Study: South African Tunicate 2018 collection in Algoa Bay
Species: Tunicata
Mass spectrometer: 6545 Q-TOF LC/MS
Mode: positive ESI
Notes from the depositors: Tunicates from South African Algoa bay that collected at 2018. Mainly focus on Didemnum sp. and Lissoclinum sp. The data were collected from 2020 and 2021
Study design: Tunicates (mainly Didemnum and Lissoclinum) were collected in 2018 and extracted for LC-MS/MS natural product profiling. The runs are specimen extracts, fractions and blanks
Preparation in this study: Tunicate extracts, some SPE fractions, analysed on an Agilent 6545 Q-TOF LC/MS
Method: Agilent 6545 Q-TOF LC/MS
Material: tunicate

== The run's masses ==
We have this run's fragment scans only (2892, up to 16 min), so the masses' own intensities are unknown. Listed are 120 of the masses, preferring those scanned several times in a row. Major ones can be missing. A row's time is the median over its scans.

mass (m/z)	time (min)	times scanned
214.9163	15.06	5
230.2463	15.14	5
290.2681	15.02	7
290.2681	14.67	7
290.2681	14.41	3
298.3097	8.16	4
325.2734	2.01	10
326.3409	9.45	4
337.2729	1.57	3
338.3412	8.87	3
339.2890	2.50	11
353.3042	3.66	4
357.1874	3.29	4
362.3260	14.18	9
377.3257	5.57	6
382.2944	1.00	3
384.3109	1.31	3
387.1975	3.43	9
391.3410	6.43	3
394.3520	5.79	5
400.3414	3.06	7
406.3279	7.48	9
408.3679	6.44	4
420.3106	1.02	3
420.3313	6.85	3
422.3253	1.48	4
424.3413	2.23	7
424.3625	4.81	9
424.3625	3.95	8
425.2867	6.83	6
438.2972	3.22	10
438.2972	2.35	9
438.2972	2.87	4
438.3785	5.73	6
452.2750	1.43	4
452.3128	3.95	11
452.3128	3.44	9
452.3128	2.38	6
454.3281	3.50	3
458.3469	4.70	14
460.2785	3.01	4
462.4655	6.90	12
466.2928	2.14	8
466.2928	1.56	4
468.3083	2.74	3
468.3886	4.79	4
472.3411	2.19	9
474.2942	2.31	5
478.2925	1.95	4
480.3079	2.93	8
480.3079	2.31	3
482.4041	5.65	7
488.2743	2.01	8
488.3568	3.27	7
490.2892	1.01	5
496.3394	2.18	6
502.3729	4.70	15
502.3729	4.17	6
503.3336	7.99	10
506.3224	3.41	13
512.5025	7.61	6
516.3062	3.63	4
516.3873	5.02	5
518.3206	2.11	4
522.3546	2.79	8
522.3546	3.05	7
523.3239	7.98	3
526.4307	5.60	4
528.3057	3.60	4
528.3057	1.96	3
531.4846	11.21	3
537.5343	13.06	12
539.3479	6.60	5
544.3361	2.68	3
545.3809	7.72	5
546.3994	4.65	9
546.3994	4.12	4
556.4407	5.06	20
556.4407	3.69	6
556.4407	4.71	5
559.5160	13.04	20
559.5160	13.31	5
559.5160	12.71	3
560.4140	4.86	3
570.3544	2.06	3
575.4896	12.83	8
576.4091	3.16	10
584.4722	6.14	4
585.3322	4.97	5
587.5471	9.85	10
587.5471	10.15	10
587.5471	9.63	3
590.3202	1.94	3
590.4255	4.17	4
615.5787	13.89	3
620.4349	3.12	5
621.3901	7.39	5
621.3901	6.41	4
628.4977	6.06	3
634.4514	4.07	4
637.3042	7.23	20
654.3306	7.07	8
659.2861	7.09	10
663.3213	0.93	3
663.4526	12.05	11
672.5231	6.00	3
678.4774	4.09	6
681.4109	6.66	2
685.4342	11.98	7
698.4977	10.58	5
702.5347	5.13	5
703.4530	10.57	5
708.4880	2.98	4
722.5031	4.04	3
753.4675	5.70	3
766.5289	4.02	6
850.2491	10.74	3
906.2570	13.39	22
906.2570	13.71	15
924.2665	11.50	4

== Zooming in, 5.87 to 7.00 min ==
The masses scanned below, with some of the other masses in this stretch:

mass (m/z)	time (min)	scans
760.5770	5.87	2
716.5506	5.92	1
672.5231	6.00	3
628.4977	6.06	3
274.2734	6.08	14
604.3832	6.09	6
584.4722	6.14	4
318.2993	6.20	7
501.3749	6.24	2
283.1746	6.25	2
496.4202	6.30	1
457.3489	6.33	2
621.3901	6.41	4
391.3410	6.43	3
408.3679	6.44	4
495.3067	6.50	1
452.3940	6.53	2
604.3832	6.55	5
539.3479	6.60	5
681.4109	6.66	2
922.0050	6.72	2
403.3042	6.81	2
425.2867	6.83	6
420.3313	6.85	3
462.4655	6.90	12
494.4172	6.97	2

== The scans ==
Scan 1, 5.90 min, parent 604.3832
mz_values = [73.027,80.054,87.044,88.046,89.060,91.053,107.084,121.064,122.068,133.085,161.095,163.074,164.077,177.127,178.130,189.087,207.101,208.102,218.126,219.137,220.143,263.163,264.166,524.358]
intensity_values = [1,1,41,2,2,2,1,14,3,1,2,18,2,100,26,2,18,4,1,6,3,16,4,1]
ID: [M+NH4]+ of C34H50O8; a weak lead is Cc1cc(CCC(=O)OCCOCCOCCOC(=O)CCc2cc(C)c(O)c(C(C)(C)C)c2)cc(C(C)(C)C)c1O or something close to it. This scan alone may not settle the call. Confidence 0.68.
Assigned peaks:
263.163 C16H23O3+
219.137 C14H19O2+
207.101 C12H15O3+
177.127 C12H17O+
87.044 C4H7O2+
Candidates for C34H50O8 [M+NH4]+, with the chance of each:
Cc1cc(CCC(=O)OCCOCCOCCOC(=O)CCc2cc(C)c(O)c(C(C)(C)C)c2)cc(C(C)(C)C)c1O (0.42)
Cc1cc(O)c(C(C)(C)C)cc1CCC(=O)OCCOCCOCCOC(=O)CCc1cc(C(C)(C)C)c(O)cc1C (0.03)
other (0.55)

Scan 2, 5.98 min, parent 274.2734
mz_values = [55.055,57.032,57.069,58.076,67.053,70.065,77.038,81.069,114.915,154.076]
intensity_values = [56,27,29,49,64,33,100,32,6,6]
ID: Composition C16H36NO2+; not identified further. This scan alone may not settle the call.

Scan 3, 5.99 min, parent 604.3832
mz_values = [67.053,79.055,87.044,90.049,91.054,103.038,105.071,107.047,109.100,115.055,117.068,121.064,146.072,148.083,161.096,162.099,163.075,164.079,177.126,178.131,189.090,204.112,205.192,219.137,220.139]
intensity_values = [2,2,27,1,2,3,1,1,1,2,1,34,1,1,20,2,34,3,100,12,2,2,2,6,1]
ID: Likely Cc1cc(CCC(=O)OCCOCCOCCOC(=O)CCc2cc(C)c(O)c(C(C)(C)C)c2)cc(C(C)(C)C)c1O (C34H50O8, [M+NH4]+). Confidence 0.72.
Assigned peaks:
177.126 C12H17O+
163.075 C10H11O2+
161.096 C11H13O+
121.064 C8H9O+
87.044 C4H7O2+
Candidates for C34H50O8 [M+NH4]+, with the chance of each:
Cc1cc(CCC(=O)OCCOCCOCCOC(=O)CCc2cc(C)c(O)c(C(C)(C)C)c2)cc(C(C)(C)C)c1O (0.72)
Cc1cc(CCC(=O)OCCOCCOCCOC(=O)CCc2cc(C)c(O)c(C(C)(C)C)c2)cc(CC(C)C)c1O (0.03)
other (0.25)

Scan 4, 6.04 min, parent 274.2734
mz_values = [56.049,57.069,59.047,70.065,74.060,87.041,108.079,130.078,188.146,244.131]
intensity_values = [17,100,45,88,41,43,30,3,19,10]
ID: [M+H]+ of C16H35NO2; a weak lead is Lauryldiethanolamine, CCCCCCCCCCCCN(CCO)CCO or something close to it. Confidence 0.52.
Assigned peaks:
74.060 C3H8NO+
70.065 C4H8N+
57.069 C4H9+
56.049 C3H6N+

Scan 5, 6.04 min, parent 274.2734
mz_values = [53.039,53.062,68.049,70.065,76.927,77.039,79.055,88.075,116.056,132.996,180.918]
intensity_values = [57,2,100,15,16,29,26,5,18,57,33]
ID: Best ion formula, uncertain: C16H36NO2+. This scan alone may not settle the call. Confidence 0.82.
Assigned peaks:
88.075 C4H10NO+
79.055 C6H7+
70.065 C4H8N+
68.049 C4H6N+
53.039 C4H5+
Candidates, with the chance of each:
Palmitic acid, CCCCCCCCCCCCCCCC(=O)O as [M+NH4]+ (0.22)
Lauryldiethanolamine, CCCCCCCCCCCCN(CCO)CCO as [M+H]+ (0.06)
other (0.72)

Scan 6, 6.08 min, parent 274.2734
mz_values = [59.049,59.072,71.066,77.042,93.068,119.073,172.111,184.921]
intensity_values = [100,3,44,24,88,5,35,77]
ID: Best ion formula, uncertain: C16H36NO2+. Much of the strong signal is not assigned to this ion.

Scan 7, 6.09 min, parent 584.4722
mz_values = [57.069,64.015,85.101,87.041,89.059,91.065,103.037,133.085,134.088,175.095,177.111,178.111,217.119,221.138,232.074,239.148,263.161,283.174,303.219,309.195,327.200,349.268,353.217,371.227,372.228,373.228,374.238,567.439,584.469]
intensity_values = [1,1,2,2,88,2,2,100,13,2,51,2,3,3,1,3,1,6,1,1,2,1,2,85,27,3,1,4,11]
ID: Composition C30H66NO9+; not identified further. Confidence 0.97.
Assigned peaks:
584.469 C30H66NO9+ (precursor)
371.227 C16H35O9+
283.174 C12H27O7+
177.111 C8H17O4+
89.059 C4H9O2+

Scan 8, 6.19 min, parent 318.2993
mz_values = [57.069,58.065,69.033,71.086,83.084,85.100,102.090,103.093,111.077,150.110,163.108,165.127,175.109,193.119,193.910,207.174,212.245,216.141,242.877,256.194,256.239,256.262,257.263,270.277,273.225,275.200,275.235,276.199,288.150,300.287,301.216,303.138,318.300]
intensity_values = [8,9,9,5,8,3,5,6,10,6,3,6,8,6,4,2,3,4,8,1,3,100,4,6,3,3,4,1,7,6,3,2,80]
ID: Best ion formula, uncertain: C18H40NO3+. Confidence 0.87.
Assigned peaks:
318.300 C18H40NO3+ (precursor)
256.262 C16H34NO+ (C2H6O2 lost)
165.127 C11H17O+
102.090 C5H12NO+
71.086 C5H11+
69.033 C4H5O+
58.065 C3H8N+

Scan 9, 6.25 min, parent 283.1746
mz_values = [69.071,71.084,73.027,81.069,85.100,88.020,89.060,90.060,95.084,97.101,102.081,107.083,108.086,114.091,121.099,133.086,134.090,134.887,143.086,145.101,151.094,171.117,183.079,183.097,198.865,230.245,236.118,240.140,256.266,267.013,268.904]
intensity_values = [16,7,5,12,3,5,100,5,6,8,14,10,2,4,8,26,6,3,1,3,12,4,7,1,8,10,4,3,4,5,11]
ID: Tentatively Hexaethylene glycol, OCCOCCOCCOCCOCCOCCO (C12H26O7, [M+H]+). Confidence 0.61. Class: Organooxygen compounds.
Assigned peaks:
133.086 C6H13O3+
97.101 C7H13+
89.060 C4H9O2+
Candidates for C12H26O7 [M+H]+, with the chance of each:
Hexaethylene glycol, OCCOCCOCCOCCOCCOCCO (0.61)
other (0.39)

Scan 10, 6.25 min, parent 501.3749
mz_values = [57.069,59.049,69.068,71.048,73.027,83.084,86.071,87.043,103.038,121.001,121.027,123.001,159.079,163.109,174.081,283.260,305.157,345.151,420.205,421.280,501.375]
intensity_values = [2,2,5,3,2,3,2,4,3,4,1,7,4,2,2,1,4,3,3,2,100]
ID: Best ion formula, uncertain: C26H54NaO7+. This ion alone may not settle the call.

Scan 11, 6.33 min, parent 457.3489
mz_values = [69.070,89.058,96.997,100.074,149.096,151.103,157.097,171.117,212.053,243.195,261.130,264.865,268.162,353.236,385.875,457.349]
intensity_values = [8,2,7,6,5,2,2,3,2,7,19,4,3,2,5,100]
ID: Best ion formula, uncertain: C24H50NaO6+. This ion alone may not settle the call. Confidence 0.65.
Assigned peaks:
457.349 C24H50NaO6+ (precursor)
261.130 C10H22NaO6+
243.195 C14H27O3+
171.117 C13H15+
149.096 C10H13O+
69.070 C5H9+

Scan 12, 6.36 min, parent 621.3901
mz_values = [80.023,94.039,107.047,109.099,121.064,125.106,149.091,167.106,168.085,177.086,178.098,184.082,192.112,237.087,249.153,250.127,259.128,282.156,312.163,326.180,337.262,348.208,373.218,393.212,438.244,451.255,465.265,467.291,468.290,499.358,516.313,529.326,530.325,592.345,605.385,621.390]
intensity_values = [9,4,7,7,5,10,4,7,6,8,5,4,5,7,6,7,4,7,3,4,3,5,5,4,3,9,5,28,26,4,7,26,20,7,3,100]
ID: Best ion formula, uncertain: C33H59NaO7P+. This ion alone may not settle the call. Confidence 0.68.
Assigned peaks:
621.390 C33H59NaO7P+ (precursor)
237.087 C7H19NaO5P+
167.106 C10H15O2+
121.064 C8H9O+
107.047 C5H8NaO+

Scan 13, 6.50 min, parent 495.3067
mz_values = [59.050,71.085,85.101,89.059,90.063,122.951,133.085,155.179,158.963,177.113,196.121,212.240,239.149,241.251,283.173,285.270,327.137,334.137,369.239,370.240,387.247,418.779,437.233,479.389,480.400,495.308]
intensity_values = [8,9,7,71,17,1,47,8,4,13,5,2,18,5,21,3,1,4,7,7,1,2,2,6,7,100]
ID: Low-mass fragments fit 155.179 C11H23+, 89.059 C4H9O2+, 85.101 C6H13+, 71.085 C5H11+.

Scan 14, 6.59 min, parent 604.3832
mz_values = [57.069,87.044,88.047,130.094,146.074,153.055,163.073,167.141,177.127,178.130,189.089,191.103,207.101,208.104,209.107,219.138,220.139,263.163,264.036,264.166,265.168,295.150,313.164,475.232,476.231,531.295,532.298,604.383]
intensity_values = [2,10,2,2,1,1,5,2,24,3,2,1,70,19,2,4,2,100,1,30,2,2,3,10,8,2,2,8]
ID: Likely Cc1cc(CCC(=O)OCCOCCOCCOC(=O)CCc2cc(C)c(O)c(C(C)(C)C)c2)cc(C(C)(C)C)c1O (C34H50O8, [M+NH4]+). Confidence 0.74.
Assigned peaks:
604.383 C34H54NO8+ (precursor)
475.232 C26H35O8+
263.163 C16H23O3+
219.138 C14H19O2+
207.101 C12H15O3+
177.127 C12H17O+
87.044 C4H7O2+
Candidates for C34H50O8 [M+NH4]+, with the chance of each:
Cc1cc(CCC(=O)OCCOCCOCCOC(=O)CCc2cc(C)c(O)c(C(C)(C)C)c2)cc(C(C)(C)C)c1O (0.74)
Cc1cc(O)c(C(C)(C)C)cc1CCC(=O)OCCOCCOCCOC(=O)CCc1cc(C(C)(C)C)c(O)cc1C (0.05)
other (0.21)

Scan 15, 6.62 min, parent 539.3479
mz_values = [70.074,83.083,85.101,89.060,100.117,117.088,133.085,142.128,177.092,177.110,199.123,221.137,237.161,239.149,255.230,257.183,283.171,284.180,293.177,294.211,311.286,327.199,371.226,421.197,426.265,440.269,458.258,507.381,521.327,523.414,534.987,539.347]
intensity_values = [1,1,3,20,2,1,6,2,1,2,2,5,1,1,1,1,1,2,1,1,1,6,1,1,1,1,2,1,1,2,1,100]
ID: Low-mass fragments fit 89.060 C4H9O2+, 85.101 C6H13+.

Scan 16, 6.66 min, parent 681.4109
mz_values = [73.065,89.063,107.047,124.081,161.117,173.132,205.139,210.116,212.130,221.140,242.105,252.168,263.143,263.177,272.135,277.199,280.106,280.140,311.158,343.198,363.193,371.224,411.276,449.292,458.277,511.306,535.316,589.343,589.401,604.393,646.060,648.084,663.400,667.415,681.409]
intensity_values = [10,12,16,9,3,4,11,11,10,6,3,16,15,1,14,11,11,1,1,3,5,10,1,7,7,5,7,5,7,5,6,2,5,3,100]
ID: Likely Fucoxanthin, CC(=O)OC1CC(C)(C)C(=C=CC(C)=CC=CC(C)=CC=CC=C(C)C=CC=C(C)C(=O)CC23OC2(C)CC(O)CC3(C)C)C(C)(O)C1 (C42H58O6, [M+Na]+). This scan alone may not settle the call. Confidence 0.70.
Assigned peaks:
681.409 C42H58NaO6+ (precursor)
663.400 C42H56NaO5+ (H2O lost)
604.393 C42H52O3+•
535.316 C35H44NaO3+
511.306 C31H43O6+
458.277 C29H39NaO3+•
411.276 C23H39O6+
363.193 C22H28NaO3+
280.106 C16H17NaO3+•
277.199 C14H29O5+
263.143 C19H19O+
173.132 C13H17+
161.117 C8H17O3+
107.047 C5H8NaO+
73.065 C4H9O+
Candidates for C42H58O6 [M+Na]+, with the chance of each:
Fucoxanthin, CC(=O)OC1CC(C)(C)C(=C=CC(C)=CC=CC(C)=CC=CC=C(C)C=CC=C(C)C(=O)CC23OC2(C)CC(O)CC3(C)C)C(C)(O)C1 (0.70)
CC(=O)OC1CC(C)(C)C2(C=CC(C)=CC=CC(C)=CC=CC=C(C)C=CC=C(C)C(=O)CC34OC3(C)CC(O)CC4(C)C)OC2(C)C1 (0.03)
other (0.27)

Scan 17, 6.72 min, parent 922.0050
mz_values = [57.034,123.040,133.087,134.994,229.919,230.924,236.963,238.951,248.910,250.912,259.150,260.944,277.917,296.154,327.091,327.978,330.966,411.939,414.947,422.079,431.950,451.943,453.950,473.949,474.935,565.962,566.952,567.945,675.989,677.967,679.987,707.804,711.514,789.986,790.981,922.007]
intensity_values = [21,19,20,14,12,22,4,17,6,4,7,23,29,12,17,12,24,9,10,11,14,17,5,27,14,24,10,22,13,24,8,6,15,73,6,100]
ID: Low-mass fragments fit 133.087 C6H13O3+, 57.034 C3H5O+.

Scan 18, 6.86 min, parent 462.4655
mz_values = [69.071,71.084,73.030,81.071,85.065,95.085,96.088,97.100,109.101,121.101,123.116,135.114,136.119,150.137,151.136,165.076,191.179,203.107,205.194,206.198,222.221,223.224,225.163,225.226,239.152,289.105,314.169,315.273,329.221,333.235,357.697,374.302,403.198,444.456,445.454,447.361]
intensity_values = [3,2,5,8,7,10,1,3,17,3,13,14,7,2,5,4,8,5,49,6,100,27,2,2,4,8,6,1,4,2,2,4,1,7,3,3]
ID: Best ion formula, uncertain: C31H60NO+. This scan alone may not settle the call. Confidence 0.80.
Assigned peaks:
444.456 C31H58N+ (H2O lost)
222.221 C15H28N+
205.194 C15H25+
191.179 C14H23+
123.116 C9H15+
109.101 C8H13+
95.085 C7H11+
85.065 C5H9O+
Candidates for C31H59NO [M+H]+, with the chance of each:
1-[2-(methylamino)-2-adamantyl]icosan-2-ol, CCCCCCCCCCCCCCCCCCC(O)CC1(NC)C2CC3CC(C2)CC1C3 (0.21)
CCCCC(CC)CC1CCC(C2CCC(C3CCC(CCC(N)O)CC3)C(CC)C2)CC1 (0.04)
other (0.75)

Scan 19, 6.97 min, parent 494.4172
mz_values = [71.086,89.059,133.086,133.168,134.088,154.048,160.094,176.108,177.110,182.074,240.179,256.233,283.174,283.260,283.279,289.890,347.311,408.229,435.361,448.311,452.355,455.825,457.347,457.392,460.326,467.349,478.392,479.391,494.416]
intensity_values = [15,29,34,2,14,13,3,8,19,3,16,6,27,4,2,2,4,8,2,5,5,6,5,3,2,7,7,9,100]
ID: Best ion formula, uncertain: C28H57NNaO4+. This ion alone may not settle the call.

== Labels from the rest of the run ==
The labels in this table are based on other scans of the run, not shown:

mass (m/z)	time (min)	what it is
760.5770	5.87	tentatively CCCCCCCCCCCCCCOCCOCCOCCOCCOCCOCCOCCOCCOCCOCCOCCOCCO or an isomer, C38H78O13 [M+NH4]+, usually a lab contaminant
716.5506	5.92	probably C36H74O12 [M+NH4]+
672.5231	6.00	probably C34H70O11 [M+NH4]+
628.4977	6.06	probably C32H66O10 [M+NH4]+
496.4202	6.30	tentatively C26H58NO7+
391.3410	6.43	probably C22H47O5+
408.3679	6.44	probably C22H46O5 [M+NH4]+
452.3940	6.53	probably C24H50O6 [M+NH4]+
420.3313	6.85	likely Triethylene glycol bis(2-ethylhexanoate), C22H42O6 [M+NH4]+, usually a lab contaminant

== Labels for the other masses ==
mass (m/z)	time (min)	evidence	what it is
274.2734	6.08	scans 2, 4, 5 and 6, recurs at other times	tentatively Lauryldiethanolamine or an isomer, C16H35NO2 [M+H]+, usually a lab contaminant (perhaps background, or a peak's tail)
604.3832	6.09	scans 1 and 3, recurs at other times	likely Cc1cc(CCC(=O)OCCOCCOCCOC(=O)CCc2cc(C)c(O)c(C(C)(C)C)c2)cc(C(C)(C)C)c1O, C34H50O8 [M+NH4]+, usually a lab contaminant (perhaps background, or a peak's tail)
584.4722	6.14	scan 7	C30H66NO9+
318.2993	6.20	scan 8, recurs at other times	tentatively C18H40NO3+ (perhaps background, or a peak's tail)
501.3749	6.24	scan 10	tentatively C26H54NaO7+
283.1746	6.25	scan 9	tentatively Hexaethylene glycol, C12H26O7 [M+H]+, usually a lab contaminant
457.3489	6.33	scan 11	tentatively C24H50NaO6+
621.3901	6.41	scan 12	tentatively C33H59NaO7P+
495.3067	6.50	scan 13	unassigned
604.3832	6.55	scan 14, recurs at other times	likely Cc1cc(CCC(=O)OCCOCCOCCOC(=O)CCc2cc(C)c(O)c(C(C)(C)C)c2)cc(C(C)(C)C)c1O, C34H50O8 [M+NH4]+, usually a lab contaminant (perhaps background, or a peak's tail)
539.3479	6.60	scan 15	unassigned
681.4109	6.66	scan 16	likely Fucoxanthin, C42H58O6 [M+Na]+
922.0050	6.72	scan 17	unassigned
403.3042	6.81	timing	probably [M+H]+ of the molecule that gives 420.3313 (likely Triethylene glycol bis(2-ethylhexanoate)), usually a lab contaminant
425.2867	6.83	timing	probably [M+Na]+ of the molecule that gives 420.3313 (likely Triethylene glycol bis(2-ethylhexanoate)), usually a lab contaminant
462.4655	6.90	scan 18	tentatively C31H60NO+
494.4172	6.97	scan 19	tentatively C28H57NNaO4+

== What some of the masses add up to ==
- At 6.85 min, 3 masses probably come from one molecule, likely Triethylene glycol bis(2-ethylhexanoate) (C22H42O6), usually a lab contaminant: 420.3313 [M+NH4]+, 403.3042 [M+H]+ and 425.2867 [M+Na]+.